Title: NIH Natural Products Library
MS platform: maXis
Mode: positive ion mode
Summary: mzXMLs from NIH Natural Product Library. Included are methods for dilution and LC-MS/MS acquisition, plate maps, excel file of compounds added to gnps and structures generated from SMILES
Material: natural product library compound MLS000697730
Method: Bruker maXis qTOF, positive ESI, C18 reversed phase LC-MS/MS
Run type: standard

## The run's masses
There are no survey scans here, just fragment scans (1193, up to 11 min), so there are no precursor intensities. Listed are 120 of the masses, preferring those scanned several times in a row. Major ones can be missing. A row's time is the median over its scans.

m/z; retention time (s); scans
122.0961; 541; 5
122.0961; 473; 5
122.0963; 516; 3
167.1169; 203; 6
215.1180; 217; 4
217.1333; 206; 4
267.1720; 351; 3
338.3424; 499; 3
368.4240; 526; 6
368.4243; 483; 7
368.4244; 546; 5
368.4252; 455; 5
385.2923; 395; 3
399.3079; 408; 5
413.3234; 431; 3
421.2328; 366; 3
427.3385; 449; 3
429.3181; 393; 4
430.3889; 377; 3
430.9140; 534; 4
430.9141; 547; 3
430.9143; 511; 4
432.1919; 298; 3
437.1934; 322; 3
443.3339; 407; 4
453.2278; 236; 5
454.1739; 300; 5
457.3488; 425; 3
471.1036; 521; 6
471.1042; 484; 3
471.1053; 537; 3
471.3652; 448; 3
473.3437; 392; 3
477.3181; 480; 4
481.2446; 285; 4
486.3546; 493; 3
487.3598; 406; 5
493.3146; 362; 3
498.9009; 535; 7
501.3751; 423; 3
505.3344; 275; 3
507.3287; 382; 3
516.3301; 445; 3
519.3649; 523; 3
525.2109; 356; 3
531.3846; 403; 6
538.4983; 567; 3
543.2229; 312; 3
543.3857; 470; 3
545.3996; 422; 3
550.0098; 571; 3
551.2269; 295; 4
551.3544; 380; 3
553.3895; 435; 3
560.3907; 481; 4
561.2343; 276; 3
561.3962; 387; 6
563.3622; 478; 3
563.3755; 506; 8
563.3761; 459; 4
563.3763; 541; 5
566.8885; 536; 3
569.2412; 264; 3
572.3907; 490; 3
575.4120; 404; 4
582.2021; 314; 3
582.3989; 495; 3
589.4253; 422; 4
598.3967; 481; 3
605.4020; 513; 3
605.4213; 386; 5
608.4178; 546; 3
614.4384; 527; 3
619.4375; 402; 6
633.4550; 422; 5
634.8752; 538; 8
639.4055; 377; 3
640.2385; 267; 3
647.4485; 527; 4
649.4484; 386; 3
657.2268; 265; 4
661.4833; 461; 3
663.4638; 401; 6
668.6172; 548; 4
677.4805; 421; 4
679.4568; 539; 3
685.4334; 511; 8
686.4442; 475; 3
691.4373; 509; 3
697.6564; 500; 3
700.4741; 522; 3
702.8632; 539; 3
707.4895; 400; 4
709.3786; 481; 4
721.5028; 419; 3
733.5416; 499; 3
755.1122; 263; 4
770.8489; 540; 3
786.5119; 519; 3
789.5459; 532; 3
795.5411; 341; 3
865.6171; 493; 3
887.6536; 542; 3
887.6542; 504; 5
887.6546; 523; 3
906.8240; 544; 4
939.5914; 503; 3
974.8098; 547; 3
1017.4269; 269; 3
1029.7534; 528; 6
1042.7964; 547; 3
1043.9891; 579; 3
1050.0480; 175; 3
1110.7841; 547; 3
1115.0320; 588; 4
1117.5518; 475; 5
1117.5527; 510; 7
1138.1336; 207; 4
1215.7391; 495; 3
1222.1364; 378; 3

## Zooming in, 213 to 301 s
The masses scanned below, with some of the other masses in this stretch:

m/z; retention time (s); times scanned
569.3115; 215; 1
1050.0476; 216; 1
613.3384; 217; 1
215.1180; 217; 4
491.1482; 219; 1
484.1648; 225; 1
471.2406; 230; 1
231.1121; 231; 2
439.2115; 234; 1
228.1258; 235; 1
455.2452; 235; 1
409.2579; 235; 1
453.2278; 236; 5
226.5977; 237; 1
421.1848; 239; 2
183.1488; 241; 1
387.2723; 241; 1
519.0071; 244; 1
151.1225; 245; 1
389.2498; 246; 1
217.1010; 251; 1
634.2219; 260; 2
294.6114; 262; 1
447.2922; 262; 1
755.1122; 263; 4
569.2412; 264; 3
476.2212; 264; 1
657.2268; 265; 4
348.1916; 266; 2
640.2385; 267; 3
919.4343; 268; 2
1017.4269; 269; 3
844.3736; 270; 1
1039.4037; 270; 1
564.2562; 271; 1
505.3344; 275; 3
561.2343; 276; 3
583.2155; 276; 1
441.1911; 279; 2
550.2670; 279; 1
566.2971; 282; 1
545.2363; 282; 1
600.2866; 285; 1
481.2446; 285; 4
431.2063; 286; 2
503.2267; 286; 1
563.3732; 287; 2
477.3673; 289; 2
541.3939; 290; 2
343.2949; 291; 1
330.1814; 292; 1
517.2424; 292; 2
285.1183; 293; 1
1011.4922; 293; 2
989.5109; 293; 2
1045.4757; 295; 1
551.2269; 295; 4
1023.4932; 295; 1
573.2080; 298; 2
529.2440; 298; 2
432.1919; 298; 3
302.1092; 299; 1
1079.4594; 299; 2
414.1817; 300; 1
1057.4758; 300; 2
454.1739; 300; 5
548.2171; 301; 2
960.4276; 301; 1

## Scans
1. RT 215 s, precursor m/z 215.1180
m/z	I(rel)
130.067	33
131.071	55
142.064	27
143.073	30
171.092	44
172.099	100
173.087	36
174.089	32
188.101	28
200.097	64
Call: The ion is C13H15N2O+. Much of the strong signal is not assigned to this ion.

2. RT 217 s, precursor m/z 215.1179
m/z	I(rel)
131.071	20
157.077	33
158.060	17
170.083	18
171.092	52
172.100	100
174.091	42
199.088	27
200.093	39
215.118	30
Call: The ion is C13H15N2O+. Likely class: Harmala alkaloids.
Annotated peaks:
157.077 C10H9N2+ (loss of C3H6O)
158.060 C10H8NO+ (loss of C3H7N)
171.092 C11H11N2+ (loss of C2H4O)
174.091 C11H12NO+ (loss of C2H3N)
199.088 C12H11N2O+ (loss of CH4)
215.118 C13H15N2O+ precursor

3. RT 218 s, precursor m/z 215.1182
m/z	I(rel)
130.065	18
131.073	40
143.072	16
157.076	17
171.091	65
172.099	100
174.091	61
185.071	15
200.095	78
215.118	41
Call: The ion is C13H15N2O+. Likely class: Harmala alkaloids.
Annotated peaks:
130.065 C9H8N+ (loss of C4H7NO)
157.076 C10H9N2+ (loss of C3H6O)
171.091 C11H11N2+ (loss of C2H4O)
174.091 C11H12NO+ (loss of C2H3N)
185.071 C11H9N2O+ (loss of C2H6)
215.118 C13H15N2O+ precursor

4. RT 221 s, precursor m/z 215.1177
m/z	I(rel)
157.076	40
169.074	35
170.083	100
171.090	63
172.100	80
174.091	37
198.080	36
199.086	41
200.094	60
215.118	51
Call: The ion is C13H15N2O+. Likely class: Harmala alkaloids.
Annotated peaks:
157.076 C10H9N2+ (loss of C3H6O)
174.091 C11H12NO+ (loss of C2H3N)
199.086 C12H11N2O+ (loss of CH4)
215.118 C13H15N2O+ precursor

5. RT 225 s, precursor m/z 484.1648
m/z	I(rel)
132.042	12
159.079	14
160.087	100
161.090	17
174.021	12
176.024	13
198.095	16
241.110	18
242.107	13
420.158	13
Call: Ion formula probably C23H26N5O5S+.
Annotated peaks:
160.087 C9H10N3+
198.095 C10H16NOS+

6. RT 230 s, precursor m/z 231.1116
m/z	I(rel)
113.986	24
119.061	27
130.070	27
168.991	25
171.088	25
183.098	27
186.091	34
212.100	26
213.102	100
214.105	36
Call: Ion formula probably C13H15N2O2+. Much of the strong signal is not assigned to this ion.

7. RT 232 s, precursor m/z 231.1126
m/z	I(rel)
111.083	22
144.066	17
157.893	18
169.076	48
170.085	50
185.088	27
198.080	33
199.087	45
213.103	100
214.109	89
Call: The ion is C13H15N2O2+.
Annotated peaks:
169.076 C11H9N2+ (loss of C2H6O2)
199.087 C12H11N2O+ (loss of CH4O)
213.103 C13H13N2O+ (loss of H2O)

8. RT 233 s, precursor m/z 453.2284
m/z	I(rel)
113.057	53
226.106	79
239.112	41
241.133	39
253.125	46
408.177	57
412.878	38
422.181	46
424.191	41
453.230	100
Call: Ion formula probably C25H30FN4O3+. Another ion of the same compound would help confirm this.
Annotated peaks:
408.177 C23H23FN3O3+ (loss of C2H7N)
453.230 C25H30FN4O3+ precursor

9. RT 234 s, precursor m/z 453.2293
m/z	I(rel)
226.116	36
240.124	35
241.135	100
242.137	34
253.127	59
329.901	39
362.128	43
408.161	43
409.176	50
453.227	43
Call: No confident formula. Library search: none.

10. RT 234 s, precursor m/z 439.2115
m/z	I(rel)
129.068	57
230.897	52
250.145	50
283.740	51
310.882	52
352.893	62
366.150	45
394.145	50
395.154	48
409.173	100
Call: No confident formula. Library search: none.

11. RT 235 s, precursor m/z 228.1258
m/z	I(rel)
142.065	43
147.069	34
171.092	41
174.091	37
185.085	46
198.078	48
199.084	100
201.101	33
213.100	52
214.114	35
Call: No confident formula. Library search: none.

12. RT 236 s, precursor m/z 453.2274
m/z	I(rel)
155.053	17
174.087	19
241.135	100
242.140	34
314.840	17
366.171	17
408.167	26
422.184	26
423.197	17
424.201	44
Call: Ion formula probably C25H30FN4O3+. Another ion of the same compound would help confirm this.
Annotated peaks:
155.053 C8H8FO2+
174.087 C6H12N3O3+
422.184 C24H25FN3O3+ (loss of CH5N)
424.201 C24H27FN3O3+ (loss of CH3N)

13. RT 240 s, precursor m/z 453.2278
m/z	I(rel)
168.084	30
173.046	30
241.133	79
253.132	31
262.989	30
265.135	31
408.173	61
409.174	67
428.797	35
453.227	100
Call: Ion formula probably C25H30FN4O3+. Another ion of the same compound would help confirm this.

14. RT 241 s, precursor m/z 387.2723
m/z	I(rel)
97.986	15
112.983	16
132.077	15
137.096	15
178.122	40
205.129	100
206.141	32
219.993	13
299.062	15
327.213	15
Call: The ion is C20H36N4NaO2+. A better scan would help confirm this. Much of the strong signal is not assigned to this ion.

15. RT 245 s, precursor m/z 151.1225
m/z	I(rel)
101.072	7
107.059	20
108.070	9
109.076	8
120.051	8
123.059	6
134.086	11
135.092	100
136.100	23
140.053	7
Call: Likely formula C9H14N2 ([M+H]+, ion C9H15N2+).
Structure candidates for C9H14N2 [M+H]+, most likely first:
Diethylmethyl pyrazine, CCc1ncc(C)nc1CC (43%)
2,5-diethyl-3-methylpyrazine, CCc1cnc(CC)c(C)n1 (29%)
3,5-diethyl-2-methylpyrazine, CCc1cnc(C)c(CC)n1 (5%)
other (23%)
Annotated peaks:
107.059 C6H7N2+ (loss of C3H8)
109.076 C6H9N2+ (loss of C3H6)
135.092 C8H11N2+ (loss of CH4)

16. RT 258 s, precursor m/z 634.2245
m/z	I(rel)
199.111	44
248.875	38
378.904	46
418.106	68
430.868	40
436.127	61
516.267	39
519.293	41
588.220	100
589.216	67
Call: Precursor loses CH2O2 to 588.220. No confident formula. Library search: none.

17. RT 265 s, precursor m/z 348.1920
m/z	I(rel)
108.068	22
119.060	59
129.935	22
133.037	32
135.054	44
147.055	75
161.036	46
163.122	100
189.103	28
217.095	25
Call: Tentatively CCC(C)C(NC(=O)N1c2ccccc2NC(=O)C1C(C)C)C(=O)O or a related isomer (C18H25N3O4, [M+H]+). Likely class: Carboxylic acids and derivatives. A better scan would help confirm this.
Structure candidates for C18H25N3O4 [M+H]+, most likely first:
CCC(C)C(NC(=O)N1c2ccccc2NC(=O)C1C(C)C)C(=O)O (25%)
CC(C)CC(NC(=O)N1c2ccccc2NC(=O)C1C(C)C)C(=O)O (16%)
other (59%)
Annotated peaks:
119.060 C7H7N2+
135.054 C7H7N2O+
147.055 C8H7N2O+
161.036 C8H5N2O2+
163.122 C10H15N2+
189.103 C11H13N2O+

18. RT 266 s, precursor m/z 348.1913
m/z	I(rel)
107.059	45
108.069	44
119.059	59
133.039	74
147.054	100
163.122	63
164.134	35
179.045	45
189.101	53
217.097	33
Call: Tentatively CCC(C)C(NC(=O)N1c2ccccc2NC(=O)C1C(C)C)C(=O)O or a related isomer (C18H25N3O4, [M+H]+). Likely class: Carboxylic acids and derivatives.
Structure candidates for C18H25N3O4 [M+H]+, most likely first:
CCC(C)C(NC(=O)N1c2ccccc2NC(=O)C1C(C)C)C(=O)O (31%)
CC(C)CC(NC(=O)N1c2ccccc2NC(=O)C1C(C)C)C(=O)O (20%)
other (49%)
Annotated peaks:
107.059 C6H7N2+
133.039 C7H5N2O+
147.054 C8H7N2O+
163.122 C10H15N2+
179.045 C8H7N2O3+
217.097 C12H13N2O2+

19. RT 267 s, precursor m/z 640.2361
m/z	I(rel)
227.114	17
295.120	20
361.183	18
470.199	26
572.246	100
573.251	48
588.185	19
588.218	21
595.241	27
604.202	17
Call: No confident formula. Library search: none.

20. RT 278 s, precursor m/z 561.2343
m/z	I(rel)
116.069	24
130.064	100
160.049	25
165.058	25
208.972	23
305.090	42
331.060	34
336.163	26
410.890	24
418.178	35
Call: By mass alone: 116.069 C5H10NO2+. No confident formula. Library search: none.

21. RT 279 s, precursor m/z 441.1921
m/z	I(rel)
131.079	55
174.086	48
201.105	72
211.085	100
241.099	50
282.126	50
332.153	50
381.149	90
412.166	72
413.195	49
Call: No confident formula. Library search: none.

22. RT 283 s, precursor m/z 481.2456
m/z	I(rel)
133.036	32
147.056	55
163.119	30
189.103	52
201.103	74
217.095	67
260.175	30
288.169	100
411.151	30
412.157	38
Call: No confident formula. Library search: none.

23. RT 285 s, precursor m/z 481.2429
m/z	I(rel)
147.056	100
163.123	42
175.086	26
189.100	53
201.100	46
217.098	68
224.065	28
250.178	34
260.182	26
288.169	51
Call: No confident formula. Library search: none. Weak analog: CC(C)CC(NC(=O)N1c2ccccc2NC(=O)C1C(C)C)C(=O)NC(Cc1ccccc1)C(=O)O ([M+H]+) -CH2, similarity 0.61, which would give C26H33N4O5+.

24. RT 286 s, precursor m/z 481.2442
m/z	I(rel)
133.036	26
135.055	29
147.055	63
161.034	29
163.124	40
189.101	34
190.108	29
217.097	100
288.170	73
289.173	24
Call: Level 3: C26H32N4O5 | [M+H]+ | CC(C)C(NC(=O)N1c2ccccc2NC(=O)C1C(C)C)C(=O)NC(Cc1ccccc1)C(=O)O or isomer.
Annotated peaks:
135.055 C7H7N2O+
147.055 C8H7N2O+
161.034 C8H5N2O2+
163.124 C10H15N2+
190.108 C8H16NO4+
217.097 C12H13N2O2+
288.170 C16H22N3O2+

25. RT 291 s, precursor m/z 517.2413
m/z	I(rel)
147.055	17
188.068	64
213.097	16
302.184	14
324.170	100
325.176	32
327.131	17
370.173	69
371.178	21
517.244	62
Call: [M+Na]+ of C27H34N4O5; probably CCC(C)C(NC(=O)N1c2ccccc2NC(=O)C1C(C)C)C(=O)NC(Cc1ccccc1)C(=O)O or a near isomer. Likely class: Carboxylic acids and derivatives.
Structure candidates for C27H34N4O5 [M+Na]+, most likely first:
CCC(C)C(NC(=O)N1c2ccccc2NC(=O)C1C(C)C)C(=O)NC(Cc1ccccc1)C(=O)O (9%)
CC(C)CC(NC(=O)N1c2ccccc2NC(=O)C1C(C)C)C(=O)NC(Cc1ccccc1)C(=O)O (7%)
other (84%)
Annotated peaks:
147.055 C8H7N2O+
517.244 C27H34N4NaO5+ precursor

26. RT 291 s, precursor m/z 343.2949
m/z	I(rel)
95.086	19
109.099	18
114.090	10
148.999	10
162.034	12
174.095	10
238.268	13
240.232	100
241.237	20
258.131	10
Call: The ion is C19H39N2O3+. Likely class: Carboxylic acids and derivatives.
Annotated peaks:
95.086 C7H11+
114.090 C6H12NO+
240.232 C15H30NO+

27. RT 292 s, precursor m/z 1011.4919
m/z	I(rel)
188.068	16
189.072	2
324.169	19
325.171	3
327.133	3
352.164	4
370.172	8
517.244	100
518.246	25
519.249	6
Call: Appears at about the same time as scan 25, and together they fit one molecule, C27H34N4O5, as [M+Na]+ there and [2M+Na]+ here. That would make the ion C54H68N8NaO10+.

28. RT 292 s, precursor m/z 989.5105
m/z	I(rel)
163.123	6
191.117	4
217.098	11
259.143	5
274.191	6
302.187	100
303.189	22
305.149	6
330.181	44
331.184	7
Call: Ion formula probably C54H69N8O10+. Another ion of the same compound would help confirm this.
Annotated peaks:
163.123 C10H15N2+
217.098 C12H13N2O2+
302.187 C17H24N3O2+

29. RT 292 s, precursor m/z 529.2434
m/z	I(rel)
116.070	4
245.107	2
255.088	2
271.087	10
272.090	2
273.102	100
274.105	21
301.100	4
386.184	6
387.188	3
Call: Level 2: C30H32N4O5 | [M+H]+ | CC(C)CC(NC(=O)C1Cc2c([nH]c3ccccc23)C2c3ccccc3C(=O)N12)C(=O)N1CCCC1C(=O)O The isomer CCC(C)C(NC(=O)C1Cc2c([nH]c3ccccc23)C2c3ccccc3C(=O)N12)C(=O)N1CCCC1C(=O)O fits about as well.
Annotated peaks:
116.070 C5H10NO2+
255.088 C13H11N4O2+
271.087 C18H11N2O+
273.102 C18H13N2O+
301.100 C19H13N2O2+

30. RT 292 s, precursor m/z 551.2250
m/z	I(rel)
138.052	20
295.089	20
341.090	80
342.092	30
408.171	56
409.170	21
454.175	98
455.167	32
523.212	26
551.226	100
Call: Appears at about the same time as scan 29, and the two masses fit one molecule, C30H32N4O5, as [M+H]+ there and [M+Na]+ here. Going by this scan only: Tentatively CCC(C)C(NC(=O)C1Cc2c([nH]c3ccccc23)C2c3ccccc3C(=O)N12)C(=O)N1CCCC1C(=O)O or a related isomer (C30H32N4O5, [M+Na]+).
Structure candidates for C30H32N4O5 [M+Na]+, most likely first:
CCC(C)C(NC(=O)C1Cc2c([nH]c3ccccc23)C2c3ccccc3C(=O)N12)C(=O)N1CCCC1C(=O)O (43%)
CC(C)CC(NC(=O)C1Cc2c([nH]c3ccccc23)C2c3ccccc3C(=O)N12)C(=O)N1CCCC1C(=O)O (11%)
other (46%)
Annotated peaks:
295.089 C20H11N2O+
551.226 C30H32N4NaO5+ precursor

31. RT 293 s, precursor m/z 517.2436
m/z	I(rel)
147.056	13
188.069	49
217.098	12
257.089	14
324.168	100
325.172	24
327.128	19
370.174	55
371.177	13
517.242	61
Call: [M+Na]+ of C27H34N4O5; probably CCC(C)C(NC(=O)N1c2ccccc2NC(=O)C1C(C)C)C(=O)NC(Cc1ccccc1)C(=O)O or a near isomer. Likely class: Carboxylic acids and derivatives.
Structure candidates for C27H34N4O5 [M+Na]+, most likely first:
CCC(C)C(NC(=O)N1c2ccccc2NC(=O)C1C(C)C)C(=O)NC(Cc1ccccc1)C(=O)O (10%)
CC(C)CC(NC(=O)N1c2ccccc2NC(=O)C1C(C)C)C(=O)NC(Cc1ccccc1)C(=O)O (7%)
other (83%)
Annotated peaks:
147.056 C8H7N2O+
517.242 C27H34N4NaO5+ precursor

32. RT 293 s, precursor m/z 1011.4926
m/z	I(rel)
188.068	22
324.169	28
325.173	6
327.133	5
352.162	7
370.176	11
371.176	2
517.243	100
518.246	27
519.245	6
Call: Appears at about the same time as scan 25, and the two masses fit one molecule, C27H34N4O5, as [M+Na]+ there and [2M+Na]+ here. That would make the ion C54H68N8NaO10+.

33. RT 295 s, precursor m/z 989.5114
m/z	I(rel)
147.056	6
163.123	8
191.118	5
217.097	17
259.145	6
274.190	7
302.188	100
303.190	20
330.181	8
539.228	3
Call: Tentatively CCC(C)C(NC(=O)N1c2ccccc2NC(=O)C1C(C)C)C(=O)NC(Cc1ccccc1)C(=O)O or a related isomer (C27H34N4O5, [2M+H]+). Likely class: Carboxylic acids and derivatives. Another ion of the same compound would help confirm this.
Annotated peaks:
147.056 C8H7N2O+
163.123 C10H15N2+
191.118 C11H15N2O+

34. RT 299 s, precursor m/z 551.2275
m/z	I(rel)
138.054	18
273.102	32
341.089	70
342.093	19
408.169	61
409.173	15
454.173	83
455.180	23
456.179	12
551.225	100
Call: Comes out with scan 29, and together they fit one molecule, C30H32N4O5, as [M+H]+ there and [M+Na]+ here. From this scan alone: Tentatively CCC(C)C(NC(=O)C1Cc2c([nH]c3ccccc23)C2c3ccccc3C(=O)N12)C(=O)N1CCCC1C(=O)O or a related isomer (C30H32N4O5, [M+Na]+).
Structure candidates for C30H32N4O5 [M+Na]+, most likely first:
CCC(C)C(NC(=O)C1Cc2c([nH]c3ccccc23)C2c3ccccc3C(=O)N12)C(=O)N1CCCC1C(=O)O (15%)
CC(C)CC(NC(=O)C1Cc2c([nH]c3ccccc23)C2c3ccccc3C(=O)N12)C(=O)N1CCCC1C(=O)O (11%)
other (74%)
Annotated peaks:
455.180 C27H28NaO5+ (loss of C3H4N4)
551.225 C30H32N4NaO5+ precursor

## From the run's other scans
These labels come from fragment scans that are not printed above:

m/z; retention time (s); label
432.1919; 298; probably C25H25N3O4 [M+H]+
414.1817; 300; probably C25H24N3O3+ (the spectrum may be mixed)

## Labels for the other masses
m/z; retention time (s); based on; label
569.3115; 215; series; likely a PEG-type polymer or detergent, one of a series 44.026 Da apart in neutral mass
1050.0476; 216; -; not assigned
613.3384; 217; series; likely a PEG-type polymer or detergent, one of a series 44.026 Da apart in neutral mass
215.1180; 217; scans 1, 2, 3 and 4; probably C13H15N2O+ (the spectrum may be mixed)
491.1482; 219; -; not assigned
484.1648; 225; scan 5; tentatively C23H26N5O5S+
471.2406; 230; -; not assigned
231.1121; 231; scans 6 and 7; tentatively C13H15N2O2+ (the spectrum may be mixed)
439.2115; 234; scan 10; not assigned
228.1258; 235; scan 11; not assigned
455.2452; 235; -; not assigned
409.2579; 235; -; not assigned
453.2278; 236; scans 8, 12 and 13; tentatively C25H30FN4O3+
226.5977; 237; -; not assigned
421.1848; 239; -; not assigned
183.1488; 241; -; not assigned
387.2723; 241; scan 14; probably C20H36N4NaO2+ (the spectrum may be mixed)
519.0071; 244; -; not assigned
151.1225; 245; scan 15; probably C9H14N2 [M+H]+
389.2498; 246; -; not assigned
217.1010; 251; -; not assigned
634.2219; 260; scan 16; not assigned
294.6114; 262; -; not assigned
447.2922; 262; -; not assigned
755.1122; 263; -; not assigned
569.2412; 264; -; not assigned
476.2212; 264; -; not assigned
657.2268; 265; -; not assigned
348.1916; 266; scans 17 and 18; tentatively CCC(C)C(NC(=O)N1c2ccccc2NC(=O)C1C(C)C)C(=O)O or an isomer, C18H25N3O4 [M+H]+
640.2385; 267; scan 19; not assigned
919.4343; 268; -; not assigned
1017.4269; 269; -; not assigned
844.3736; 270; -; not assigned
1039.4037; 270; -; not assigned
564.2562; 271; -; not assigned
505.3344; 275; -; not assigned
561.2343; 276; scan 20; not assigned
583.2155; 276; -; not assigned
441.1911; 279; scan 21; not assigned
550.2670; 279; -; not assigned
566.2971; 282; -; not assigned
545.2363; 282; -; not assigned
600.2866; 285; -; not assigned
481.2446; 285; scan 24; tentatively CC(C)C(NC(=O)N1c2ccccc2NC(=O)C1C(C)C)C(=O)NC(Cc1ccccc1)C(=O)O or an isomer, C26H32N4O5 [M+H]+
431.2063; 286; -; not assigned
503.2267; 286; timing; probably [M+Na]+ of the molecule that gives 481.2446 (C26H32N4O5)
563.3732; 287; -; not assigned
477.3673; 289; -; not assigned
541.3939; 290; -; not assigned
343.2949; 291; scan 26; C19H39N2O3+
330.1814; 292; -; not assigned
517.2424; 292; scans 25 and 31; likely CCC(C)C(NC(=O)N1c2ccccc2NC(=O)C1C(C)C)C(=O)NC(Cc1ccccc1)C(=O)O or an isomer, C27H34N4O5 [M+Na]+
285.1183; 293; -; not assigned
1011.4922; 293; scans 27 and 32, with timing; probably [2M+Na]+ of the molecule that gives 517.2424 (C27H34N4O5)
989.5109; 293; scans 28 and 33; tentatively CCC(C)C(NC(=O)N1c2ccccc2NC(=O)C1C(C)C)C(=O)NC(Cc1ccccc1)C(=O)O or an isomer, C27H34N4O5 [2M+H]+
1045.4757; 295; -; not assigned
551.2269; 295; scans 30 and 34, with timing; tentatively CCC(C)C(NC(=O)C1Cc2c([nH]c3ccccc23)C2c3ccccc3C(=O)N12)C(=O)N1CCCC1C(=O)O or an isomer, C30H32N4O5 [M+Na]+, though it may just be [M+Na]+ of the molecule that gives 529.2440 (C30H32N4O5)
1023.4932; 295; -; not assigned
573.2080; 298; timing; probably [M+2Na-H]+ of the molecule that gives 529.2440 (C30H32N4O5)
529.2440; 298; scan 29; putatively CC(C)CC(NC(=O)C1Cc2c([nH]c3ccccc23)C2c3ccccc3C(=O)N12)C(=O)N1CCCC1C(=O)O or an isomer, C30H32N4O5 [M+H]+
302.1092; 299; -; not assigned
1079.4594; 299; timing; probably [2M+Na]+ of the molecule that gives 529.2440 (C30H32N4O5)
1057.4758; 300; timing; probably [2M+H]+ of the molecule that gives 529.2440 (C30H32N4O5)
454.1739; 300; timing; probably [M+Na]+ of the molecule that gives 432.1919 (C25H25N3O4)
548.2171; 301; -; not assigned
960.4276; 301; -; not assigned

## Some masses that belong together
- At 285 s, 2 masses probably come from one molecule, tentatively CC(C)C(NC(=O)N1c2ccccc2NC(=O)C1C(C)C)C(=O)NC(Cc1ccccc1)C(=O)O or an isomer (C26H32N4O5): 481.2446 [M+H]+ and 503.2267 [M+Na]+.
- At 292 s, 2 masses probably come from one molecule, likely CCC(C)C(NC(=O)N1c2ccccc2NC(=O)C1C(C)C)C(=O)NC(Cc1ccccc1)C(=O)O or an isomer (C27H34N4O5): 517.2424 [M+Na]+ and 1011.4922 [2M+Na]+.
- At 298 s, 4 masses probably come from one molecule, putatively CC(C)CC(NC(=O)C1Cc2c([nH]c3ccccc23)C2c3ccccc3C(=O)N12)C(=O)N1CCCC1C(=O)O or an isomer (C30H32N4O5): 529.2440 [M+H]+, 573.2080 [M+2Na-H]+, 1057.4758 [2M+H]+ and 1079.4594 [2M+Na]+.
- At 298 s, 2 masses probably come from one molecule, C25H25N3O4: 432.1919 [M+H]+ and 454.1739 [M+Na]+.